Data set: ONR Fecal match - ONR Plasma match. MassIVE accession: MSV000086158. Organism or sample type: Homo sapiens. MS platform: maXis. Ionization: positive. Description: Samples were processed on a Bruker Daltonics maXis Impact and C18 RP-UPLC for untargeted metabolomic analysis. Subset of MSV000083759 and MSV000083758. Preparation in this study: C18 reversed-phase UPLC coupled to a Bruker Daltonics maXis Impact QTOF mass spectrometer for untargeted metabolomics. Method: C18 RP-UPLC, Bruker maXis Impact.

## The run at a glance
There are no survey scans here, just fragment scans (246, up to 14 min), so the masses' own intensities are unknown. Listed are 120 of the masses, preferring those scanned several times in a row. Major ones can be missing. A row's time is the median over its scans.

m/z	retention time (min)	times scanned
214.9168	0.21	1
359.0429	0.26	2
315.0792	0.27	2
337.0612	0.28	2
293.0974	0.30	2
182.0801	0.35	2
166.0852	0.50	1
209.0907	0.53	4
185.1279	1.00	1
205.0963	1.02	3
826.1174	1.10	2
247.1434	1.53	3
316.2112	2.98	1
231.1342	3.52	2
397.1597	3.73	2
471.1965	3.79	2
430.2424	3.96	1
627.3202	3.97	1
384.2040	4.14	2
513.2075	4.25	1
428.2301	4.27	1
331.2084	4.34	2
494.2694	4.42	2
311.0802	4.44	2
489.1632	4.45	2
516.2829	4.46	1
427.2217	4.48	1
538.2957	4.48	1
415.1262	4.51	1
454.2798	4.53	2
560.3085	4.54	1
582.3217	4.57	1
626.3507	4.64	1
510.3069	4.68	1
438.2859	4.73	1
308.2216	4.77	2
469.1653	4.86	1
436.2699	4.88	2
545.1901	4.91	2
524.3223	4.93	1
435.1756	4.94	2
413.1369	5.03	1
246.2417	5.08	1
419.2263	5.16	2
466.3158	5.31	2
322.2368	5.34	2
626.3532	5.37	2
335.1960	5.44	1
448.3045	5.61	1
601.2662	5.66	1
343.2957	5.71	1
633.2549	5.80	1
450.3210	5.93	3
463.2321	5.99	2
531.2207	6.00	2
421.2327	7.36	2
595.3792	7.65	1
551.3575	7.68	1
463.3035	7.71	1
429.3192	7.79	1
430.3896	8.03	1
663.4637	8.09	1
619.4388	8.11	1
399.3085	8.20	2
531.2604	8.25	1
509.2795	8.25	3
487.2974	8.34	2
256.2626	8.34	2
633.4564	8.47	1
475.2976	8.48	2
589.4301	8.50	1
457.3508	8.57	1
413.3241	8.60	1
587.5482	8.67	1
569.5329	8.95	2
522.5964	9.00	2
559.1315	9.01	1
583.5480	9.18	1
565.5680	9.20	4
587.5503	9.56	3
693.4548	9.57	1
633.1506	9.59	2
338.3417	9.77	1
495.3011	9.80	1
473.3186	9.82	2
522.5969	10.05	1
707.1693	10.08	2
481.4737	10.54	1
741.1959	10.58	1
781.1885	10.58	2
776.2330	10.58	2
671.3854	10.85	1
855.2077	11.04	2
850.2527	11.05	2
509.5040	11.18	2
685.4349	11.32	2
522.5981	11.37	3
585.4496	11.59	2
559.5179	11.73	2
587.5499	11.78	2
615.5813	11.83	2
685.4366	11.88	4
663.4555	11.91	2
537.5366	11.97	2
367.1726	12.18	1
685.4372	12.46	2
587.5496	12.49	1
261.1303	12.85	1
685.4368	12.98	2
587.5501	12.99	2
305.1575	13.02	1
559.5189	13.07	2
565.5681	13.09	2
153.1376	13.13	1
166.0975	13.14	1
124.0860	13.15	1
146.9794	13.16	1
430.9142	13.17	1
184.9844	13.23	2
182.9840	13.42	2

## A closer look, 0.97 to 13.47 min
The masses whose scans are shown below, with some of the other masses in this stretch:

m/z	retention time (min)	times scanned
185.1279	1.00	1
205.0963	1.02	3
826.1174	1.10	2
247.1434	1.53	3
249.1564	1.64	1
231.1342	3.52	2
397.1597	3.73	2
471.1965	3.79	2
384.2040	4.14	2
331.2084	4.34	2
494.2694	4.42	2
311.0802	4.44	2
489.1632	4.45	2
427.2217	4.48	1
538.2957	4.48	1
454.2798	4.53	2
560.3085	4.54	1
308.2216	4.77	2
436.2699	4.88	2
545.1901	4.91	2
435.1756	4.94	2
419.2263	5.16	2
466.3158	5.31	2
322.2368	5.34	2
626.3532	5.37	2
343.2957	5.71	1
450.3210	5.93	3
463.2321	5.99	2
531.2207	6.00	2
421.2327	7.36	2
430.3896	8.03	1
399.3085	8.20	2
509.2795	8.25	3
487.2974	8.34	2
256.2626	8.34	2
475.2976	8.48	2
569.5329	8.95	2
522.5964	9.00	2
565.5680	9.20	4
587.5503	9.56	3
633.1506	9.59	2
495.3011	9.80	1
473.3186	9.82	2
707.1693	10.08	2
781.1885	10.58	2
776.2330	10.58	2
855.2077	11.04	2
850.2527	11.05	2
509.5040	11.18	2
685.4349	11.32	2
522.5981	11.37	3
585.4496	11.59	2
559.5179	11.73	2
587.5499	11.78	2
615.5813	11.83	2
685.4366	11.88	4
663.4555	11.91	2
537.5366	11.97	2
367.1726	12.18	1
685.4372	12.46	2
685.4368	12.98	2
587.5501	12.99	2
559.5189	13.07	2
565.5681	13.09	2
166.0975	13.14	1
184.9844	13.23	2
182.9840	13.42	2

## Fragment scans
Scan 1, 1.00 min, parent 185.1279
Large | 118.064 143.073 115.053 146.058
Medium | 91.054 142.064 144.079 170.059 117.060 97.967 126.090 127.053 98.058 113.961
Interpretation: Tentative composition C9H17N2O2+. Much of the strong signal is not assigned to this ion.

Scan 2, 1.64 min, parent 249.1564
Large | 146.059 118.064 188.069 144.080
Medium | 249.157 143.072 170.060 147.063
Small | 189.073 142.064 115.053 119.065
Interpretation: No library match. No confident formula.

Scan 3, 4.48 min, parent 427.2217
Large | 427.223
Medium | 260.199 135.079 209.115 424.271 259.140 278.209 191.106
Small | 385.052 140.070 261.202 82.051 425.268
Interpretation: Ion C24H31N2O5+, likely [M+H]+ of C24H30N2O5; structure open.
Fragment ions: 135.079 C9H11O+; 140.070 C7H10NO2+; 191.106 C12H15O2+; 209.115 C12H17O3+; 260.199 C17H26NO+ (C7H5NO4 lost); 427.223 C24H31N2O5+ (precursor)
Chance of each structure for C24H30N2O5 [M+H]+: CC(C)(c1ccc(OCC(O)CO)cc1)c1ccc(OCC(O)Cn2ccnc2)cc1 (in silico) (19%); something else (81%)

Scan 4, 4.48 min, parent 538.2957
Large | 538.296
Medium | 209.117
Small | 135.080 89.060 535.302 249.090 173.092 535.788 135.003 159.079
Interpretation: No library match. Tentative formulas, best first: C26H45NNaO9+ 0.13. Fragments with one fitting formula: 89.060 C4H9O2+. Possible markers: 89.060 (polyethylene glycol unit).

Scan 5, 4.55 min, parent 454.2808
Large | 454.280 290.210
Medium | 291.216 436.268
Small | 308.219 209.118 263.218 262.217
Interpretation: Ion C24H40NO7+, likely [M+H]+ of C24H39NO7; structure open.
Fragment ions: 262.217 C17H28NO+ (C7H12O6 lost); 263.218 C14H31O4+ (C10H9NO3 lost); 290.210 C18H28NO2+ (C6H12O5 lost); 308.219 C18H30NO3+ (C6H10O4 lost); 436.268 C24H38NO6+ (H2O lost); 454.280 C24H40NO7+ (precursor)

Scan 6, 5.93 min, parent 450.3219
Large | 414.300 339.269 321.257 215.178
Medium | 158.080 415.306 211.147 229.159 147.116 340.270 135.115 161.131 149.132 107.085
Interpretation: Likely Glycoursodeoxycholic acid, CC(CCC(=O)NCC(=O)O)C1CCC2C3C(O)CC4CC(O)CCC4(C)C3CCC12C (C26H43NO5, [M+H]+). Class: Steroids and steroid derivatives.
Fragment ions: 107.085 C8H11+; 135.115 C10H15+; 147.116 C11H15+; 149.132 C11H17+; 158.080 C7H12NO3+ (piece *C(C)CCC(=O)NCC(=O)O); 161.131 C12H17+; 211.147 C16H19+; 215.178 C16H23+; 229.159 C16H21O+; 321.257 C24H33+; 339.269 C24H35O+; 414.300 C26H40NO3+ (2 H2O lost)
Chance of each structure for C26H43NO5 [M+H]+: Glycoursodeoxycholic acid, CC(CCC(=O)NCC(=O)O)C1CCC2C3C(O)CC4CC(O)CCC4(C)C3CCC12C (81%); glycodeoxycholic acid, CC(CCC(=O)NCC(=O)O)C1CCC2C3CCC4CC(O)CCC4(C)C3CC(O)C12C (3%); something else (16%)

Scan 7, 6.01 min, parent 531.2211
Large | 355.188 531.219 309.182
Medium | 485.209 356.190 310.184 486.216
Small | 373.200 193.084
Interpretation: Ion C26H36NaO10+, likely [M+Na]+ of C26H36O10; structure open.
Fragment ions: 485.209 C25H34NaO8+ (CH2O2 lost); 531.219 C26H36NaO10+ (precursor)

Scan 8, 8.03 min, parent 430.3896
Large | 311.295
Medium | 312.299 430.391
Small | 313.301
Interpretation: Tentatively bis(2-hydroxyethyl)-methyl-(2-octadecanoyloxyethyl)azanium, CCCCCCCCCCCCCCCCCC(=O)OCC[N+](C)(CCO)CCO or a related isomer (C25H52NO4, [M]+).
Fragment ions: 311.295 C20H39O2+ (C5H13NO2 lost); 430.391 C25H52NO4+ (precursor)

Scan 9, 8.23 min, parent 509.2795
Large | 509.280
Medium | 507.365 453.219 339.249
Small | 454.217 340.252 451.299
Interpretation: Tentative composition C29H43NaO4P+. This ion alone may not settle the call.

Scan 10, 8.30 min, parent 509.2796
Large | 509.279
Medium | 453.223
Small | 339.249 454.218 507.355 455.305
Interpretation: Tentative composition C29H43NaO4P+. This ion alone may not settle the call.

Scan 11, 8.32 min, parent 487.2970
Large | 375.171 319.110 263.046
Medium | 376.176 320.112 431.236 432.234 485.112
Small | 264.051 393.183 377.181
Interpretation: [M+H]+ of C29H43O4P; best candidate, uncertain: CC(C)(C)c1cc2c(c(C(C)(C)C)c1)OP(=O)(O)Oc1c(cc(C(C)(C)C)cc1C(C)(C)C)C2. Class: Organic phosphoric acids and derivatives.
Fragment ions: 319.110 C17H20O4P+ (C12H24 lost); 375.171 C21H28O4P+ (C8H16 lost); 431.236 C25H36O4P+ (C4H8 lost)
Chance of each structure for C29H43O4P [M+H]+: CC(C)(C)c1cc2c(c(C(C)(C)C)c1)OP(=O)(O)Oc1c(cc(C(C)(C)C)cc1C(C)(C)C)C2 (58%); something else (42%)

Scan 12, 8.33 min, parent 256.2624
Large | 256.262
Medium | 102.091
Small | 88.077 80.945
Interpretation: Ion C16H34NO+, likely [M+H]+ of C16H33NO; structure open.
Fragment ions: 102.091 C5H12NO+ (C11H22 lost); 256.262 C16H34NO+ (precursor)
Chance of each structure for C16H33NO [M+H]+: N-(12-methyltridecyl)acetamide, CC(=O)NCCCCCCCCCCCC(C)C (14%); N-(9-methyldecyl)pentanamide, CCCCC(=O)NCCCCCCCCC(C)C (6%); Palmitamide, CCCCCCCCCCCCCCCC(N)=O (6%); N-methylpentadecanamide, CCCCCCCCCCCCCCC(=O)NC (5%); something else (69%)

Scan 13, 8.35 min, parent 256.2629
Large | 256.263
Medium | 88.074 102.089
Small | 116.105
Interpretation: [M+H]+ of C16H33NO; probably Palmitamide, CCCCCCCCCCCCCCCC(N)=O or a near isomer. Class: Fatty Acyls.
Fragment ions: 88.074 C4H10NO+ (C12H24 lost); 116.105 C6H14NO+ (C10H20 lost); 256.263 C16H34NO+ (precursor)

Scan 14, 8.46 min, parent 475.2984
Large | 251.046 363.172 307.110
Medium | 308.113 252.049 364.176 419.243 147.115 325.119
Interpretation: Ion C28H44O4P+, likely [M+H]+ of C28H43O4P; structure open. Class: Organic phosphoric acids and derivatives.
Fragment ions: 147.115 C11H15+; 307.110 C16H20O4P+ (C12H24 lost); 363.172 C20H28O4P+ (C8H16 lost)

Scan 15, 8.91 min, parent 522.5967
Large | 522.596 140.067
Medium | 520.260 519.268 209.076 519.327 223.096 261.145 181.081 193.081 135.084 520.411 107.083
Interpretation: Tentative composition C36H76N+. This scan alone may not settle the call.

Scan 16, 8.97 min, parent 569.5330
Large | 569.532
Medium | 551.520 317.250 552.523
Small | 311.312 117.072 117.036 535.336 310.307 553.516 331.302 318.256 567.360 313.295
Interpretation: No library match. Tentative formulas, best first: C36H73O2S+ 0.10. Losses from the precursor: H2O to 551.520.

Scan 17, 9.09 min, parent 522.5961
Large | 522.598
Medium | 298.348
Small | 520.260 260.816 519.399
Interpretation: The ion is C36H76N+.

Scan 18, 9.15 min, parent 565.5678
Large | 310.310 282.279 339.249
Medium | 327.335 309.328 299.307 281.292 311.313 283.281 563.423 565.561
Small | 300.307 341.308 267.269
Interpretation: Tentatively N-[2-(hexadecanoylamino)ethyl]octadecanamide, CCCCCCCCCCCCCCCCCC(=O)NCCNC(=O)CCCCCCCCCCCCCCC or a related isomer (C36H72N2O2, [M+H]+). This scan alone may not settle the call.
Fragment ions: 267.269 C18H35O+; 281.292 C18H37N2+; 282.279 C18H36NO+; 310.310 C20H40NO+; 327.335 C20H43N2O+; 565.561 C36H73N2O2+ (precursor)

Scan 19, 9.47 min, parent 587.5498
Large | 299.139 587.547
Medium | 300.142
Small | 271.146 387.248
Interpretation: The ion is C36H72N2NaO2+. This ion alone may not settle the call.

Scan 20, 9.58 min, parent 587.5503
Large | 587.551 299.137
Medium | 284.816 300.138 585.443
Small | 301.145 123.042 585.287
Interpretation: Tentative composition C36H72N2NaO2+. This ion alone may not settle the call.

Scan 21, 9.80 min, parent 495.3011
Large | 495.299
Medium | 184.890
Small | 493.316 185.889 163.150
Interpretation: The ion is C29H45NaO3P+. This ion alone may not settle the call.

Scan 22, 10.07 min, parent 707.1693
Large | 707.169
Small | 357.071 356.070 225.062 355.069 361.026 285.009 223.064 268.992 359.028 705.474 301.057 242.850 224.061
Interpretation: Reads as siloxane background ion. This scan alone may not settle the call.

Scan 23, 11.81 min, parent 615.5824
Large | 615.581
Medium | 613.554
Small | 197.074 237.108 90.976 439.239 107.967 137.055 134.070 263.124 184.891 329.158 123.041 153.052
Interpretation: Tentative composition C38H76N2NaO2+. This ion alone may not settle the call.

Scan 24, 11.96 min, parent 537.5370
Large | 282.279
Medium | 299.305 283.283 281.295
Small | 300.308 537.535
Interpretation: Tentatively N-[2-(hexadecanoylamino)ethyl]hexadecanamide, CCCCCCCCCCCCCCCC(=O)NCCNC(=O)CCCCCCCCCCCCCCC or a related isomer (C34H68N2O2, [M+H]+). Class: Fatty Acyls.
Fragment ions: 281.295 C18H37N2+; 282.279 C18H36NO+; 299.305 C18H39N2O+; 537.535 C34H69N2O2+ (precursor)

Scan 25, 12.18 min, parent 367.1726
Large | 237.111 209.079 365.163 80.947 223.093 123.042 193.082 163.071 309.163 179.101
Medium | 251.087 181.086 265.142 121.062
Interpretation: Tentative composition C19H27O7+. This scan alone may not settle the call.
Fragment ions: 123.042 C7H7O2+; 181.086 C10H13O3+ (C9H14O4 lost); 209.079 C11H13O4+ (C8H14O3 lost); 223.093 C12H15O4+ (C7H12O3 lost); 237.111 C13H17O4+ (C6H10O3 lost); 265.142 C15H21O4+ (C4H6O3 lost)
Chance of each structure for C19H28O8 [M+H-H2O]+: Artesunate, CC1CCC2C(C)C(OC(=O)CCC(=O)O)OC3OC4(C)CCC1C32OO4 (21%); something else (79%)

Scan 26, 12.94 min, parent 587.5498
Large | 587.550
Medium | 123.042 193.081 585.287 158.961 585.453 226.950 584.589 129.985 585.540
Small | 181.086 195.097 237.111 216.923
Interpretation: Tentative composition C36H72N2NaO2+. This ion alone may not settle the call.

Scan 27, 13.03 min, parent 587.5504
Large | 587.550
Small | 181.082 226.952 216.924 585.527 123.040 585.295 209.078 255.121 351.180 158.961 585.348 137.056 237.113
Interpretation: The ion is C36H72N2NaO2+. This ion alone may not settle the call.

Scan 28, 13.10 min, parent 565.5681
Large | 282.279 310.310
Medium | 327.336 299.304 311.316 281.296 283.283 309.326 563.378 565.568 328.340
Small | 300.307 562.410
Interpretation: Tentatively N-[2-(hexadecanoylamino)ethyl]octadecanamide, CCCCCCCCCCCCCCCCCC(=O)NCCNC(=O)CCCCCCCCCCCCCCC or a related isomer (C36H72N2O2, [M+H]+). Class: Fatty Acyls.
Fragment ions: 282.279 C18H36NO+; 299.304 C18H39N2O+; 309.326 C20H41N2+; 310.310 C20H40NO+; 327.336 C20H43N2O+; 565.568 C36H73N2O2+ (precursor)
Chance of each structure for C36H72N2O2 [M+H]+: N-[2-(hexadecanoylamino)ethyl]octadecanamide, CCCCCCCCCCCCCCCCCC(=O)NCCNC(=O)CCCCCCCCCCCCCCC (42%); something else (58%)

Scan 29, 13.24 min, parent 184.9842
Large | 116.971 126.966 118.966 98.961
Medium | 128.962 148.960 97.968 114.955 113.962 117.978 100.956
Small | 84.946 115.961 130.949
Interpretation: Reads as inorganic or metal-containing ion.

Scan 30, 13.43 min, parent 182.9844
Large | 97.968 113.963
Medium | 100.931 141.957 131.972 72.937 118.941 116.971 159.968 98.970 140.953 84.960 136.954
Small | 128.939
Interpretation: Reads as inorganic or metal-containing ion.

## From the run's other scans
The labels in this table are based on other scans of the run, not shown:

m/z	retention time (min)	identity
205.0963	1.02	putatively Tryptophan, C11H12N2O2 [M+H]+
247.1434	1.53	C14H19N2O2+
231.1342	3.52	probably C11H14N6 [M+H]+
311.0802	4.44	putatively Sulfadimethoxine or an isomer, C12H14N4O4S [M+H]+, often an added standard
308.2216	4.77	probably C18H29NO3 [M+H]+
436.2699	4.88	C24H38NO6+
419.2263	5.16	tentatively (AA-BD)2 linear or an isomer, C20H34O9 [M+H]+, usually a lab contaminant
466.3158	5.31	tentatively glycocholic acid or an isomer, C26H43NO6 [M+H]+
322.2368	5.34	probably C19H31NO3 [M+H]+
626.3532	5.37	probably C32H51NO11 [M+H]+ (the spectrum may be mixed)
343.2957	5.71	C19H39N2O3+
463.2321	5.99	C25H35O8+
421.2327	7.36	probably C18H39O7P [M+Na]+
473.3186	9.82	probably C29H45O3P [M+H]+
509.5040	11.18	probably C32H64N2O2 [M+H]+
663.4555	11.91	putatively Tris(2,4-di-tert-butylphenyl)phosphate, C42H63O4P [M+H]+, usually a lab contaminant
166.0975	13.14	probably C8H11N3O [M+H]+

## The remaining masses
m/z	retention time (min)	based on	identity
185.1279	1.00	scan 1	tentatively C9H17N2O2+ (the spectrum may be mixed)
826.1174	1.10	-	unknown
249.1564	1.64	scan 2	unknown
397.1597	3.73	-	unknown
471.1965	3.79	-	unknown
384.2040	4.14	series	probably a PEG-type polymer or detergent, in a series 44.026 Da apart in neutral mass
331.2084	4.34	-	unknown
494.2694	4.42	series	probably a PEG-type polymer or detergent, in a series 44.026 Da apart in neutral mass
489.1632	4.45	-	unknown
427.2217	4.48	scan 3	probably C24H30N2O5 [M+H]+
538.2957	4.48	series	probably a PEG-type polymer or detergent, in a series 44.026 Da apart in neutral mass
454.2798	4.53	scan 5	probably C24H39NO7 [M+H]+
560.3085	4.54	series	probably a PEG-type polymer or detergent, in a series 44.026 Da apart in neutral mass
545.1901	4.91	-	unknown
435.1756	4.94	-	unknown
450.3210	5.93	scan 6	likely Glycoursodeoxycholic acid, C26H43NO5 [M+H]+
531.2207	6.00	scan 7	probably C26H36O10 [M+Na]+
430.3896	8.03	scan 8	tentatively bis(2-hydroxyethyl)-methyl-(2-octadecanoyloxyethyl)azanium or an isomer, C25H52NO4 [M]+, usually a lab contaminant
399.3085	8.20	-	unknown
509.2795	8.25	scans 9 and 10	tentatively C29H43NaO4P+
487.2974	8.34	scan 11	tentatively CC(C)(C)c1cc2c(c(C(C)(C)C)c1)OP(=O)(O)Oc1c(cc(C(C)(C)C)cc1C(C)(C)C)C2, C29H43O4P [M+H]+, usually a lab contaminant
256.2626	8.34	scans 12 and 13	likely Palmitamide or an isomer, C16H33NO [M+H]+, usually a lab contaminant
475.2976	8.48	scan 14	probably C28H43O4P [M+H]+
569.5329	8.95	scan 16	unknown
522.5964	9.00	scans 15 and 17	tentatively C36H76N+
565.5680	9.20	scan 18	tentatively N-[2-(hexadecanoylamino)ethyl]octadecanamide or an isomer, C36H72N2O2 [M+H]+, usually a lab contaminant
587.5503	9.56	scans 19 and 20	probably C36H72N2NaO2+
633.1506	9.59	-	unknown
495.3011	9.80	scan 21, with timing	probably [M+Na]+ of the molecule that gives 473.3186 (C29H45O3P)
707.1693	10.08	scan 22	probably a siloxane background ion
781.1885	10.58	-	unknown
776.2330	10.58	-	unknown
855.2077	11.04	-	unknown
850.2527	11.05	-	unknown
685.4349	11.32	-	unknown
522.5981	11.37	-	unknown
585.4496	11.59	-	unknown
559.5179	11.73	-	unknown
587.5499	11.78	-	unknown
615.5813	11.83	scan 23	tentatively C38H76N2NaO2+
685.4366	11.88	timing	probably [M+Na]+ of the molecule that gives 663.4555 (putatively Tris(2,4-di-tert-butylphenyl)phosphate), usually a lab contaminant
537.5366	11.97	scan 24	tentatively N-[2-(hexadecanoylamino)ethyl]hexadecanamide or an isomer, C34H68N2O2 [M+H]+, usually a lab contaminant
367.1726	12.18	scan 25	tentatively C19H27O7+
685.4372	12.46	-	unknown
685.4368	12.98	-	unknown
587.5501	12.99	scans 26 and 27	tentatively C36H72N2NaO2+
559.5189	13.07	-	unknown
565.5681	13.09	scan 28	tentatively N-[2-(hexadecanoylamino)ethyl]octadecanamide or an isomer, C36H72N2O2 [M+H]+, usually a lab contaminant
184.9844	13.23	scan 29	probably an inorganic or metal-containing ion
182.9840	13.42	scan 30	probably an inorganic or metal-containing ion

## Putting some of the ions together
- At 9.82 min, 2 masses probably come from one molecule, C29H45O3P: 473.3186 [M+H]+ and 495.3011 [M+Na]+.
- At 11.91 min, 2 masses probably come from one molecule, putatively Tris(2,4-di-tert-butylphenyl)phosphate (C42H63O4P), usually a lab contaminant: 663.4555 [M+H]+ and 685.4366 [M+Na]+.